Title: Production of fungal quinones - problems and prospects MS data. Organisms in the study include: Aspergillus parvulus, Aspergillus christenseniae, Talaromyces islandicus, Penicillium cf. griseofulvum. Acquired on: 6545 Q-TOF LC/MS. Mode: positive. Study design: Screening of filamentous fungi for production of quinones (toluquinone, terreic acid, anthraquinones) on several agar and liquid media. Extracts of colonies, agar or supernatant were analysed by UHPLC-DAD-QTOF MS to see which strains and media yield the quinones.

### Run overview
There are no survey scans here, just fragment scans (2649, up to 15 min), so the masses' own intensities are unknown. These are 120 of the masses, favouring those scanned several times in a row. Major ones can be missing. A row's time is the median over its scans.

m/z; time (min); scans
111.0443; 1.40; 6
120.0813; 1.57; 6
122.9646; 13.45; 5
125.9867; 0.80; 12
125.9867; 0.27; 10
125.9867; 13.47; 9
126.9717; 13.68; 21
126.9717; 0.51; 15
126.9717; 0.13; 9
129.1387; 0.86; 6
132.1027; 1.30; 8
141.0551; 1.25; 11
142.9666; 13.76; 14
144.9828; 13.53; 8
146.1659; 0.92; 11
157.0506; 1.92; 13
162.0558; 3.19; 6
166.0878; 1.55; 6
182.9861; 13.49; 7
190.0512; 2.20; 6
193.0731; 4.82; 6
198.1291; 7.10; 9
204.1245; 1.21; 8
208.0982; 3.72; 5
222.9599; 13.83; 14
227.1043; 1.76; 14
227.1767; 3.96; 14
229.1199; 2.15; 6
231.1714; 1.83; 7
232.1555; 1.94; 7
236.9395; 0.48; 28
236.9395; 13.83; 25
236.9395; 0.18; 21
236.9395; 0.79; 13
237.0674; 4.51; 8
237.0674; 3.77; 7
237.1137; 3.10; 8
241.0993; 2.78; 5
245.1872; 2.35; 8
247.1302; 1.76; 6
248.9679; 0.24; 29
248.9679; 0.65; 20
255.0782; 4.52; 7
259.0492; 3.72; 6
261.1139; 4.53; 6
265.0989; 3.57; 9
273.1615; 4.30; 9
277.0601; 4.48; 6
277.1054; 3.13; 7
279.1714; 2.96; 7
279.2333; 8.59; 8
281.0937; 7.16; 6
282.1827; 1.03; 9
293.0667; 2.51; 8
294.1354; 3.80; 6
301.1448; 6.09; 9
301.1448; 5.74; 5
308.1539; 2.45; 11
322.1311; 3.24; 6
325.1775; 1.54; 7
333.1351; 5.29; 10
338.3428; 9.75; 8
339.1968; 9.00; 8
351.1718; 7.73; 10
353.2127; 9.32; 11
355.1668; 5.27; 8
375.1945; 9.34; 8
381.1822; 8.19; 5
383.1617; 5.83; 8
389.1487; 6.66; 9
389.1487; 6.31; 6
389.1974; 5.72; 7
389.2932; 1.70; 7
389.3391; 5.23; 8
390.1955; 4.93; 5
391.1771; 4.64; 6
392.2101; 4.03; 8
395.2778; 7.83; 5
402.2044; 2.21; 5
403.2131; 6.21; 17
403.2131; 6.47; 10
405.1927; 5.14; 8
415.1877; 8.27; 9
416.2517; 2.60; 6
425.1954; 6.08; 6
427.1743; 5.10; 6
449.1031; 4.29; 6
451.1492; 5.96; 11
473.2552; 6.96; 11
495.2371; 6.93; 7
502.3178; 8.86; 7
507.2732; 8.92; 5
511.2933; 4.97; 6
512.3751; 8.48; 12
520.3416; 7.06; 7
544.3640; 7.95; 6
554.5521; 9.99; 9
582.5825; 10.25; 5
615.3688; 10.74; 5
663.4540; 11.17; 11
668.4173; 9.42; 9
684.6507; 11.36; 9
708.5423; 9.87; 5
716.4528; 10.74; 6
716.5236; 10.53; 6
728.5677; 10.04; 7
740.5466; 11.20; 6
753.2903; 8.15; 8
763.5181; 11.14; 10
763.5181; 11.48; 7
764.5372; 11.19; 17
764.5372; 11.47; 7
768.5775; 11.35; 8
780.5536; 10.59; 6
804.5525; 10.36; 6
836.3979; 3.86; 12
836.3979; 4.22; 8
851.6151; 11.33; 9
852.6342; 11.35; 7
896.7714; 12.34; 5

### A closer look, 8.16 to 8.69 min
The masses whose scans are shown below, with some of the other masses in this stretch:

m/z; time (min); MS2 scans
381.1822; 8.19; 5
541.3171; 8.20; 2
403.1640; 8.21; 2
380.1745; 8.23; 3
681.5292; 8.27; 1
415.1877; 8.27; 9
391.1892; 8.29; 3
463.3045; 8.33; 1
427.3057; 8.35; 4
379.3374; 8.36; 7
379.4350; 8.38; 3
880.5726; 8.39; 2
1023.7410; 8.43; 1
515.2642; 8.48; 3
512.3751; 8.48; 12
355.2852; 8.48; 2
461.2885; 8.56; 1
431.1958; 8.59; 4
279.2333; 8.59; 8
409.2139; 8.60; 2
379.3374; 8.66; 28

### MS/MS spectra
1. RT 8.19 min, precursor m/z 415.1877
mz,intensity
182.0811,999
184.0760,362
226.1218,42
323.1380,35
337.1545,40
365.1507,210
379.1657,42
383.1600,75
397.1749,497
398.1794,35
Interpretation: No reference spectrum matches. Candidate ion formulas, none certain: C22H27N2O6+, score 0.86. The first would be C22H26N2O6 as [M+H]+. Neutral losses: H2O to 397.1749.

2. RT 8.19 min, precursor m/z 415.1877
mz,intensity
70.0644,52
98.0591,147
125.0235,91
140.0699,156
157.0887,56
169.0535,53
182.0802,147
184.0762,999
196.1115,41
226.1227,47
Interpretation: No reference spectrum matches. Candidate ion formulas, none certain: C22H27N2O6+, score 0.39. Low-mass fragments fit 125.0235 C6H5O3+, 70.0644 C4H8N+.

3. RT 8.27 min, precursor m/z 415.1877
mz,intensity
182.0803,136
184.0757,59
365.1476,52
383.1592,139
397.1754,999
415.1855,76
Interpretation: Peaks explained: 397.1754 C22H25N2O5+, 383.1592 C21H23N2O5+. Likely formula C22H26N2O6 ([M+H]+, ion C22H27N2O6+). Estimated probability 0.99.

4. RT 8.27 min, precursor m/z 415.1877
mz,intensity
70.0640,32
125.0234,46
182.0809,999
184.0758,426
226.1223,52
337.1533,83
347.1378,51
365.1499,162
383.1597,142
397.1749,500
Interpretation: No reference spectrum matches. Candidate ion formulas, none certain: C22H27N2O6+, score 0.85. The first would be C22H26N2O6 as [M+H]+. Neutral losses: H2O to 397.1749, CH4O to 383.1597.

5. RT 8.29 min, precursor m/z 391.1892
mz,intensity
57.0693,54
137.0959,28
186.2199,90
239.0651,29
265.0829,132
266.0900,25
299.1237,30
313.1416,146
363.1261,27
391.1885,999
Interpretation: Ion formula probably C23H28NaO4+. This ion alone may not settle the call. Estimated probability 0.64.

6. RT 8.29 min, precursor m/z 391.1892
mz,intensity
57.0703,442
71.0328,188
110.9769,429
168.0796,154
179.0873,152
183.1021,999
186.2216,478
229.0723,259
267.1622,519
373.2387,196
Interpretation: Ion formula probably C23H28NaO4+. This ion alone may not settle the call. Much of the strong signal is not assigned to this ion.

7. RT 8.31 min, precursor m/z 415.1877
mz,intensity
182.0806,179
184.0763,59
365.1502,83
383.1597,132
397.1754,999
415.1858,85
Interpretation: Assigned product ions: 397.1754 C22H25N2O5+, 383.1597 C21H23N2O5+, 365.1502 C21H21N2O4+, 182.0806 C9H12NO3+. Likely formula C22H26N2O6 ([M+H]+, ion C22H27N2O6+). Estimated probability 0.99.

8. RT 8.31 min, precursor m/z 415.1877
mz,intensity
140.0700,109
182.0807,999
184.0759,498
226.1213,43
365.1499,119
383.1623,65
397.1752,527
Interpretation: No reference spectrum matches. Candidate ion formulas, none certain: C22H27N2O6+, score 0.86. The first would be C22H26N2O6 as [M+H]+. Assuming C22H27N2O6+: assigned ions: 397.1752 C22H25N2O5+, 184.0759 C12H10NO+, 182.0807 C9H12NO3+. Neutral losses: H2O to 397.1752.

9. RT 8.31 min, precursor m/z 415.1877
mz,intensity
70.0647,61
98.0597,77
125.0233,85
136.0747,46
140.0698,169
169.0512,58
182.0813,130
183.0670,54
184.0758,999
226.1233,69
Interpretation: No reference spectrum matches. Candidate ion formulas, none certain: C22H27N2O6+, score 0.37. Low-mass fragments fit 125.0233 C6H5O3+, 70.0647 C4H8N+.

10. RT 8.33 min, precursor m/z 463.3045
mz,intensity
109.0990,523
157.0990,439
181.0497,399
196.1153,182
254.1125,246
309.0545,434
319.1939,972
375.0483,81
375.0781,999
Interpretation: Ion formula probably C25H44NaO6+. Much of the strong signal is not assigned to this ion.

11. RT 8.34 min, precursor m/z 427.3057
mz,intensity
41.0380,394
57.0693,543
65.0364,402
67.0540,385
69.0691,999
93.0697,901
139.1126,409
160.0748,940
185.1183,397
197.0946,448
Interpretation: Ion formula probably C24H43O6+. The call may need more than this one scan. Estimated probability 0.57.
Chance of each structure for C24H42O6 [M+H]+:
- 0.36 CC(C)(C)CC(C)(C)c1ccc(OCCOCCOCCOCCOCCO)cc1
- 0.04 CCCCCC(C)(C)c1ccc(OCCOCCOCCOCCOCCO)cc1
- 0.60 something else

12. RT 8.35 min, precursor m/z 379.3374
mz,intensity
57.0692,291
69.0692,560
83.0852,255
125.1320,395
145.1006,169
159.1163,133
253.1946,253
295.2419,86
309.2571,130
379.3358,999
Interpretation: The ion is C28H43+. Estimated probability 1.00.
Chance of each structure:
- 0.26 Ergosterol, CC(C)C(C)C=CC(C)C1CCC2C3=CC=C4CC(O)CCC4(C)C3CCC21C as [M+H-H2O]+
- 0.08 CC(C)C(C)C=CC(C)C1CCC2C3C(O)C=C4CC(O)CCC4(C)C3CCC12C as [M+H-2H2O]+
- 0.04 CC1=C(C=CC2=CCCC3(C)C2CCC3C(C)C=CC(C)C(C)C)CC(O)CC1 as [M+H-H2O]+
- 0.03 ergosta-7,22-diene-3beta,6beta-diol, CC(C)C(C)C=CC(C)C1CCC2C3=CC(O)C4CC(O)CCC4(C)C3CCC21C as [M+H-2H2O]+
- 0.59 something else

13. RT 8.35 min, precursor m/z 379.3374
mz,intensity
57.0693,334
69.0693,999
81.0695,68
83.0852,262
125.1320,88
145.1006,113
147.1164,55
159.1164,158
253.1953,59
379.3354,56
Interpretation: Fragment formulas: 159.1164 C12H15+, 83.0852 C6H11+, 69.0693 C5H9+, 57.0693 C4H9+. The ion is C28H43+. Estimated probability 1.00.
Chance of each structure:
- 0.26 Ergosterol, CC(C)C(C)C=CC(C)C1CCC2C3=CC=C4CC(O)CCC4(C)C3CCC21C as [M+H-H2O]+
- 0.08 CC(C)C(C)C=CC(C)C1CCC2C3C(O)C=C4CC(O)CCC4(C)C3CCC12C as [M+H-2H2O]+
- 0.04 CC1=C(C=CC2=CCCC3(C)C2CCC3C(C)C=CC(C)C(C)C)CC(O)CC1 as [M+H-H2O]+
- 0.03 ergosta-7,22-diene-3beta,6beta-diol, CC(C)C(C)C=CC(C)C1CCC2C3=CC(O)C4CC(O)CCC4(C)C3CCC21C as [M+H-2H2O]+
- 0.59 something else

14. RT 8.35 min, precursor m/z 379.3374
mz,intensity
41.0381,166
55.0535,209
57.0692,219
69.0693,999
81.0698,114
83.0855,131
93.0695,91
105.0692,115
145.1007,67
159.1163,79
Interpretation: The ion is C28H43+. This scan alone may not settle the call. Estimated probability 0.98.
Chance of each structure:
- 0.23 Ergosterol, CC(C)C(C)C=CC(C)C1CCC2C3=CC=C4CC(O)CCC4(C)C3CCC21C as [M+H-H2O]+
- 0.07 CC(C)C(C)C=CC(C)C1CCC2C3C(O)C=C4CC(O)CCC4(C)C3CCC12C as [M+H-2H2O]+
- 0.04 CC1=C(C=CC2=CCCC3(C)C2CCC3C(C)C=CC(C)C(C)C)CC(O)CC1 as [M+H-H2O]+
- 0.03 ergosta-7,22-diene-3beta,6beta-diol, CC(C)C(C)C=CC(C)C1CCC2C3=CC(O)C4CC(O)CCC4(C)C3CCC21C as [M+H-2H2O]+
- 0.63 something else

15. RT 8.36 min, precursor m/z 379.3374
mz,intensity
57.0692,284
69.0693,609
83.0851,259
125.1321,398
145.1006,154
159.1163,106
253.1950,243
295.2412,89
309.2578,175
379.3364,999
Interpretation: Fragments: 125.1321 C9H17+, 69.0693 C5H9+. The ion is C28H43+. Estimated probability 1.00.
Chance of each structure:
- 0.26 Ergosterol, CC(C)C(C)C=CC(C)C1CCC2C3=CC=C4CC(O)CCC4(C)C3CCC21C as [M+H-H2O]+
- 0.08 CC(C)C(C)C=CC(C)C1CCC2C3C(O)C=C4CC(O)CCC4(C)C3CCC12C as [M+H-2H2O]+
- 0.04 CC1=C(C=CC2=CCCC3(C)C2CCC3C(C)C=CC(C)C(C)C)CC(O)CC1 as [M+H-H2O]+
- 0.03 ergosta-7,22-diene-3beta,6beta-diol, CC(C)C(C)C=CC(C)C1CCC2C3=CC(O)C4CC(O)CCC4(C)C3CCC21C as [M+H-2H2O]+
- 0.59 something else

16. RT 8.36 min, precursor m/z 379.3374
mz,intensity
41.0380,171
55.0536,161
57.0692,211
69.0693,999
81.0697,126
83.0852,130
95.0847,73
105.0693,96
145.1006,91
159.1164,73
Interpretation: The ion is C28H43+. This scan alone may not settle the call. Estimated probability 0.98.
Chance of each structure:
- 0.23 Ergosterol, CC(C)C(C)C=CC(C)C1CCC2C3=CC=C4CC(O)CCC4(C)C3CCC21C as [M+H-H2O]+
- 0.07 CC(C)C(C)C=CC(C)C1CCC2C3C(O)C=C4CC(O)CCC4(C)C3CCC12C as [M+H-2H2O]+
- 0.04 CC1=C(C=CC2=CCCC3(C)C2CCC3C(C)C=CC(C)C(C)C)CC(O)CC1 as [M+H-H2O]+
- 0.03 ergosta-7,22-diene-3beta,6beta-diol, CC(C)C(C)C=CC(C)C1CCC2C3=CC(O)C4CC(O)CCC4(C)C3CCC21C as [M+H-2H2O]+
- 0.63 something else

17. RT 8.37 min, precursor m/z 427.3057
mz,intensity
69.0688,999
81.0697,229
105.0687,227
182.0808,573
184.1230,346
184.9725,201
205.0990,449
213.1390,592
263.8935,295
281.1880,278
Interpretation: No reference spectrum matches. No formula scored well. Low-mass fragments fit 81.0697 C6H9+, 69.0688 C5H9+.

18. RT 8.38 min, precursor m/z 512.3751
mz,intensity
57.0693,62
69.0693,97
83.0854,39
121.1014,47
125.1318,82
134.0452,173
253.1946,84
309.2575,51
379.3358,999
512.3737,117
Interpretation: Fragments: 379.3358 C28H43+, 253.1946 C19H25+, 134.0452 C4H8NO4+, 125.1318 C9H17+, 69.0693 C5H9+, 57.0693 C4H9+. Likely 1-(ergostan-3beta-yl)-aspartate, CC(C)C(C)C=CC(C)C1CCC2C3=CC=C4CC(OC(=O)C(N)CC(=O)O)CCC4(C)C3CCC21C (C32H49NO4, [M+H]+). Estimated probability 0.73.
Chance of each structure for C32H49NO4 [M+H]+:
- 0.73 1-(ergostan-3beta-yl)-aspartate, CC(C)C(C)C=CC(C)C1CCC2C3=CC=C4CC(OC(=O)C(N)CC(=O)O)CCC4(C)C3CCC21C
- 0.27 something else

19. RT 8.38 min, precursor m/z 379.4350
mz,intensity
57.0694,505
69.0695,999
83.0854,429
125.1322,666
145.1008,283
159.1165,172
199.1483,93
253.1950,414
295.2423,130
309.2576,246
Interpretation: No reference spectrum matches. No formula scored well. Low-mass fragments fit 145.1008 C11H13+, 125.1322 C9H17+, 83.0854 C6H11+, 69.0695 C5H9+, 57.0694 C4H9+.

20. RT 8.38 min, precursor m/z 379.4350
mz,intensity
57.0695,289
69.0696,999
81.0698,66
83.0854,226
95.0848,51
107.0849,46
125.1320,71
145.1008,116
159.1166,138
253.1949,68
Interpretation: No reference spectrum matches. No formula scored well. Low-mass fragments fit 159.1166 C12H15+, 145.1008 C11H13+, 83.0854 C6H11+, 69.0696 C5H9+, 57.0695 C4H9+.

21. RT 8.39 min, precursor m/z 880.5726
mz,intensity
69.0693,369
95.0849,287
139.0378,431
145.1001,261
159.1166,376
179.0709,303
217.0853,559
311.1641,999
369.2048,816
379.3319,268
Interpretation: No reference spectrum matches. No formula scored well. Low-mass fragments fit 159.1166 C12H15+, 145.1001 C11H13+, 95.0849 C7H11+, 69.0693 C5H9+.

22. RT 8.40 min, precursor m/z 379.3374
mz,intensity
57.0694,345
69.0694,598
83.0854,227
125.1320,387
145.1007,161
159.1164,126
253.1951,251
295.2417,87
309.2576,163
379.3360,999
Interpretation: The ion is C28H43+. Estimated probability 1.00. Class: Steroids and steroid derivatives.
Chance of each structure:
- 0.26 Ergosterol, CC(C)C(C)C=CC(C)C1CCC2C3=CC=C4CC(O)CCC4(C)C3CCC21C as [M+H-H2O]+
- 0.08 CC(C)C(C)C=CC(C)C1CCC2C3C(O)C=C4CC(O)CCC4(C)C3CCC12C as [M+H-2H2O]+
- 0.04 CC1=C(C=CC2=CCCC3(C)C2CCC3C(C)C=CC(C)C(C)C)CC(O)CC1 as [M+H-H2O]+
- 0.03 ergosta-7,22-diene-3beta,6beta-diol, CC(C)C(C)C=CC(C)C1CCC2C3=CC(O)C4CC(O)CCC4(C)C3CCC21C as [M+H-2H2O]+
- 0.59 something else

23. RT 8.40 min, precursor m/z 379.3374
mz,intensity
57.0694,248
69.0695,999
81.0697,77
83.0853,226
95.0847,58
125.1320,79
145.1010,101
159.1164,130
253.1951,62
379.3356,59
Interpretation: Assigned ions: 83.0853 C6H11+, 69.0695 C5H9+, 57.0694 C4H9+. The ion is C28H43+. Estimated probability 1.00.
Chance of each structure:
- 0.26 Ergosterol, CC(C)C(C)C=CC(C)C1CCC2C3=CC=C4CC(O)CCC4(C)C3CCC21C as [M+H-H2O]+
- 0.08 CC(C)C(C)C=CC(C)C1CCC2C3C(O)C=C4CC(O)CCC4(C)C3CCC12C as [M+H-2H2O]+
- 0.04 CC1=C(C=CC2=CCCC3(C)C2CCC3C(C)C=CC(C)C(C)C)CC(O)CC1 as [M+H-H2O]+
- 0.03 ergosta-7,22-diene-3beta,6beta-diol, CC(C)C(C)C=CC(C)C1CCC2C3=CC(O)C4CC(O)CCC4(C)C3CCC21C as [M+H-2H2O]+
- 0.59 something else

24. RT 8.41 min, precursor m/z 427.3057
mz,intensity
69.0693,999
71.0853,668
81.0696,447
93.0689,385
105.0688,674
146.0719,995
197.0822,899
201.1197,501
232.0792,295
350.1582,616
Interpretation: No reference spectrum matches. No formula scored well. Low-mass fragments fit 93.0689 C7H9+, 81.0696 C6H9+, 71.0853 C5H11+, 69.0693 C5H9+.

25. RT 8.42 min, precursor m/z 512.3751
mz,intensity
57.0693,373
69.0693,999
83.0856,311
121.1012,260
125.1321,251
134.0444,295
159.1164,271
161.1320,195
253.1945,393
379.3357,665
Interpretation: Assigned product ions: 379.3357 C28H43+, 253.1945 C19H25+, 134.0444 C4H8NO4+, 83.0856 C6H11+, 69.0693 C5H9+, 57.0693 C4H9+. Ion formula probably C32H50NO4+. Estimated probability 0.76.
Chance of each structure for C32H49NO4 [M+H]+:
- 0.29 1-(ergostan-3beta-yl)-aspartate, CC(C)C(C)C=CC(C)C1CCC2C3=CC=C4CC(OC(=O)C(N)CC(=O)O)CCC4(C)C3CCC21C
- 0.71 something else

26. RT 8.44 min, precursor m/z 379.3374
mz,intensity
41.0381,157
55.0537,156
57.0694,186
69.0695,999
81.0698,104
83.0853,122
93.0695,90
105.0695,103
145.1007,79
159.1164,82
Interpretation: The ion is C28H43+. This scan alone may not settle the call. Estimated probability 0.98.
Chance of each structure:
- 0.23 Ergosterol, CC(C)C(C)C=CC(C)C1CCC2C3=CC=C4CC(O)CCC4(C)C3CCC21C as [M+H-H2O]+
- 0.07 CC(C)C(C)C=CC(C)C1CCC2C3C(O)C=C4CC(O)CCC4(C)C3CCC12C as [M+H-2H2O]+
- 0.04 CC1=C(C=CC2=CCCC3(C)C2CCC3C(C)C=CC(C)C(C)C)CC(O)CC1 as [M+H-H2O]+
- 0.03 ergosta-7,22-diene-3beta,6beta-diol, CC(C)C(C)C=CC(C)C1CCC2C3=CC(O)C4CC(O)CCC4(C)C3CCC21C as [M+H-2H2O]+
- 0.63 something else

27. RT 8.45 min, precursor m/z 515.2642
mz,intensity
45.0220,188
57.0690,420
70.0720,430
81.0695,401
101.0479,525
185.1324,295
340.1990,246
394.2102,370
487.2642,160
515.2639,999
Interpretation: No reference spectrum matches. No formula scored well. Neutral losses: CO to 487.2642. Low-mass fragments fit 81.0695 C6H9+, 57.0690 C4H9+.

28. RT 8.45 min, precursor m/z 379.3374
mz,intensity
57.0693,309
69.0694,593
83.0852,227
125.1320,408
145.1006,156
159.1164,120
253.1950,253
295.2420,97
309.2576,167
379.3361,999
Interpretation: Assigned product ions: 253.1950 C19H25+, 125.1320 C9H17+, 69.0694 C5H9+, 57.0693 C4H9+. The ion is C28H43+. Estimated probability 1.00.
Chance of each structure:
- 0.26 Ergosterol, CC(C)C(C)C=CC(C)C1CCC2C3=CC=C4CC(O)CCC4(C)C3CCC21C as [M+H-H2O]+
- 0.08 CC(C)C(C)C=CC(C)C1CCC2C3C(O)C=C4CC(O)CCC4(C)C3CCC12C as [M+H-2H2O]+
- 0.04 CC1=C(C=CC2=CCCC3(C)C2CCC3C(C)C=CC(C)C(C)C)CC(O)CC1 as [M+H-H2O]+
- 0.03 ergosta-7,22-diene-3beta,6beta-diol, CC(C)C(C)C=CC(C)C1CCC2C3=CC(O)C4CC(O)CCC4(C)C3CCC21C as [M+H-2H2O]+
- 0.59 something else

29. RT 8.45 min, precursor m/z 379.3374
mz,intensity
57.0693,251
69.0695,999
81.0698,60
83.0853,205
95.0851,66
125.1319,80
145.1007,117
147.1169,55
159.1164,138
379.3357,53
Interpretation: The ion is C28H43+. Estimated probability 1.00. Class: Steroids and steroid derivatives.
Chance of each structure:
- 0.26 Ergosterol, CC(C)C(C)C=CC(C)C1CCC2C3=CC=C4CC(O)CCC4(C)C3CCC21C as [M+H-H2O]+
- 0.08 CC(C)C(C)C=CC(C)C1CCC2C3C(O)C=C4CC(O)CCC4(C)C3CCC12C as [M+H-2H2O]+
- 0.04 CC1=C(C=CC2=CCCC3(C)C2CCC3C(C)C=CC(C)C(C)C)CC(O)CC1 as [M+H-H2O]+
- 0.03 ergosta-7,22-diene-3beta,6beta-diol, CC(C)C(C)C=CC(C)C1CCC2C3=CC(O)C4CC(O)CCC4(C)C3CCC21C as [M+H-2H2O]+
- 0.59 something else

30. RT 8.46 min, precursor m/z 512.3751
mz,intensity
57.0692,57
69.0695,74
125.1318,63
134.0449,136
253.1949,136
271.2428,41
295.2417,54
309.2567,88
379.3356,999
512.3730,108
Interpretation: Fragments: 379.3356 C28H43+, 309.2567 C23H33+, 253.1949 C19H25+, 134.0449 C4H8NO4+. Likely 1-(ergostan-3beta-yl)-aspartate, CC(C)C(C)C=CC(C)C1CCC2C3=CC=C4CC(OC(=O)C(N)CC(=O)O)CCC4(C)C3CCC21C (C32H49NO4, [M+H]+). Estimated probability 0.73.
Chance of each structure for C32H49NO4 [M+H]+:
- 0.73 1-(ergostan-3beta-yl)-aspartate, CC(C)C(C)C=CC(C)C1CCC2C3=CC=C4CC(OC(=O)C(N)CC(=O)O)CCC4(C)C3CCC21C
- 0.27 something else

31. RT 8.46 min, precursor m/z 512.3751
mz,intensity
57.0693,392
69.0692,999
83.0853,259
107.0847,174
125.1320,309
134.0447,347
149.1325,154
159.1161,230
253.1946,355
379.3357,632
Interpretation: Ion formula probably C32H50NO4+. Estimated probability 0.76.
Chance of each structure for C32H49NO4 [M+H]+:
- 0.29 1-(ergostan-3beta-yl)-aspartate, CC(C)C(C)C=CC(C)C1CCC2C3=CC=C4CC(OC(=O)C(N)CC(=O)O)CCC4(C)C3CCC21C
- 0.71 something else

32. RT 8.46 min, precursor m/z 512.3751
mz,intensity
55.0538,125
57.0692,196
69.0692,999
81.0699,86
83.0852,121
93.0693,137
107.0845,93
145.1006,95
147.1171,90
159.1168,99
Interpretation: Assigned product ions: 93.0693 C7H9+, 69.0692 C5H9+, 57.0692 C4H9+. The ion is C32H50NO4+. Estimated probability 0.96. Class: Steroids and steroid derivatives.

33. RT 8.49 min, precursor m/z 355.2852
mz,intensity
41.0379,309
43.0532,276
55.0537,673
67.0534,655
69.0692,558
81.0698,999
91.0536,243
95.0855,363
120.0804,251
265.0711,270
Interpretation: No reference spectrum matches. No formula scored well. Low-mass fragments fit 95.0855 C7H11+, 81.0698 C6H9+, 69.0692 C5H9+, 67.0534 C5H7+, 55.0537 C4H7+.

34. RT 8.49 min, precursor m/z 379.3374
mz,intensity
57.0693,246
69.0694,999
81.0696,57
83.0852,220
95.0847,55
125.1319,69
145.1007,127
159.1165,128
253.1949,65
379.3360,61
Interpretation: The ion is C28H43+. Estimated probability 1.00.
Chance of each structure:
- 0.26 Ergosterol, CC(C)C(C)C=CC(C)C1CCC2C3=CC=C4CC(O)CCC4(C)C3CCC21C as [M+H-H2O]+
- 0.08 CC(C)C(C)C=CC(C)C1CCC2C3C(O)C=C4CC(O)CCC4(C)C3CCC12C as [M+H-2H2O]+
- 0.04 CC1=C(C=CC2=CCCC3(C)C2CCC3C(C)C=CC(C)C(C)C)CC(O)CC1 as [M+H-H2O]+
- 0.03 ergosta-7,22-diene-3beta,6beta-diol, CC(C)C(C)C=CC(C)C1CCC2C3=CC(O)C4CC(O)CCC4(C)C3CCC21C as [M+H-2H2O]+
- 0.59 something else

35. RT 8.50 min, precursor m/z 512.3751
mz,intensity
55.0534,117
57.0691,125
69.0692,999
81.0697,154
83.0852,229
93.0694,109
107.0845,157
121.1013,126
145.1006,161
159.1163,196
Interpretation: The ion is C32H50NO4+. Estimated probability 0.96.

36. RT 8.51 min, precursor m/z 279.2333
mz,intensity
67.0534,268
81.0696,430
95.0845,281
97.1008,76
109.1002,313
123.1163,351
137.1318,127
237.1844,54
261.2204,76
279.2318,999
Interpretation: Level 3: C18H30O2 | [M+H]+ | FA 18:3 or isomer.

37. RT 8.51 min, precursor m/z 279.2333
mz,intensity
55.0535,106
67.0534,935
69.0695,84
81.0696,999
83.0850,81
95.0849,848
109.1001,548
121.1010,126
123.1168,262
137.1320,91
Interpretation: The ion is C18H31O2+. Estimated probability 1.00.

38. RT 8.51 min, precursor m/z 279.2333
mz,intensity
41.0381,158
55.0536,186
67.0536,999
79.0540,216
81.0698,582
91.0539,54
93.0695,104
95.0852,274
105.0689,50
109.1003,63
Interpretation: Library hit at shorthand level: FA 18:3 | C18H30O2 | [M+H]+. The chain is known only by its carbons and double bonds.

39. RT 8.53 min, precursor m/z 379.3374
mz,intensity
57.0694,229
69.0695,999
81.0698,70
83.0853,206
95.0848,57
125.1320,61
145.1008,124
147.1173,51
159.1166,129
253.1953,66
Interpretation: The ion is C28H43+. Estimated probability 1.00. Class: Steroids and steroid derivatives.
Chance of each structure:
- 0.26 Ergosterol, CC(C)C(C)C=CC(C)C1CCC2C3=CC=C4CC(O)CCC4(C)C3CCC21C as [M+H-H2O]+
- 0.08 CC(C)C(C)C=CC(C)C1CCC2C3C(O)C=C4CC(O)CCC4(C)C3CCC12C as [M+H-2H2O]+
- 0.04 CC1=C(C=CC2=CCCC3(C)C2CCC3C(C)C=CC(C)C(C)C)CC(O)CC1 as [M+H-H2O]+
- 0.03 ergosta-7,22-diene-3beta,6beta-diol, CC(C)C(C)C=CC(C)C1CCC2C3=CC(O)C4CC(O)CCC4(C)C3CCC21C as [M+H-2H2O]+
- 0.59 something else

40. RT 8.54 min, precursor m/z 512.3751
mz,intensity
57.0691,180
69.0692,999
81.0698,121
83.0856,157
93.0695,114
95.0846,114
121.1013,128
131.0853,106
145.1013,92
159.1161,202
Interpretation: Assigned product ions: 159.1161 C12H15+, 83.0856 C6H11+, 69.0692 C5H9+, 57.0691 C4H9+. The ion is C32H50NO4+. Estimated probability 0.96. Class: Steroids and steroid derivatives.

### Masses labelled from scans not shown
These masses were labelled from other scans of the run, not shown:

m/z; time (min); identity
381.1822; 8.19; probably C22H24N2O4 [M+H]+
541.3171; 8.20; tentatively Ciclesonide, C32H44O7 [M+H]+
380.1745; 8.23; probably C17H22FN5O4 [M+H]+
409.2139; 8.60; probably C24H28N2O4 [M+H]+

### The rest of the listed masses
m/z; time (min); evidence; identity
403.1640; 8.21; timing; probably [M+Na]+ of the molecule that gives 381.1822 (C22H24N2O4)
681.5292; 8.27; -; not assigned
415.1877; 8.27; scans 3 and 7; probably C22H26N2O6 [M+H]+
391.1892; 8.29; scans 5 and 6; tentatively C23H28NaO4+
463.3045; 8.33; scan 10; tentatively C25H44NaO6+ (the spectrum may be mixed)
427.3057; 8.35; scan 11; tentatively C24H43O6+
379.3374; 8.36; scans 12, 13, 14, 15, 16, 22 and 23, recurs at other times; C28H43+ (perhaps background, or a peak's tail)
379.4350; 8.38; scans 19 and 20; not assigned
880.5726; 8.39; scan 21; not assigned
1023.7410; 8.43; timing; probably [2M+H]+ of the molecule that gives 512.3751 (likely 1-(ergostan-3beta-yl)-aspartate)
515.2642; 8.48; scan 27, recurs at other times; not assigned (perhaps background, or a peak's tail)
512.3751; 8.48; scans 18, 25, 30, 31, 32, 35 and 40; likely 1-(ergostan-3beta-yl)-aspartate, C32H49NO4 [M+H]+
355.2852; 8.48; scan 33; not assigned
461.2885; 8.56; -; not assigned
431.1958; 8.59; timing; probably [M+Na]+ of the molecule that gives 409.2139 (C24H28N2O4)
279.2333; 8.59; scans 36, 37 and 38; putatively FA 18:3, C18H30O2 [M+H]+
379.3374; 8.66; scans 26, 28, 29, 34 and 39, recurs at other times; probably C28H43+ (perhaps background, or a peak's tail)

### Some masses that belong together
- At 8.19 min, 2 masses probably come from one molecule, C22H24N2O4: 381.1822 [M+H]+ and 403.1640 [M+Na]+.
- At 8.48 min, 2 masses probably come from one molecule, likely 1-(ergostan-3beta-yl)-aspartate (C32H49NO4): 512.3751 [M+H]+ and 1023.7410 [2M+H]+.
- At 8.60 min, 2 masses probably come from one molecule, C24H28N2O4: 409.2139 [M+H]+ and 431.1958 [M+Na]+.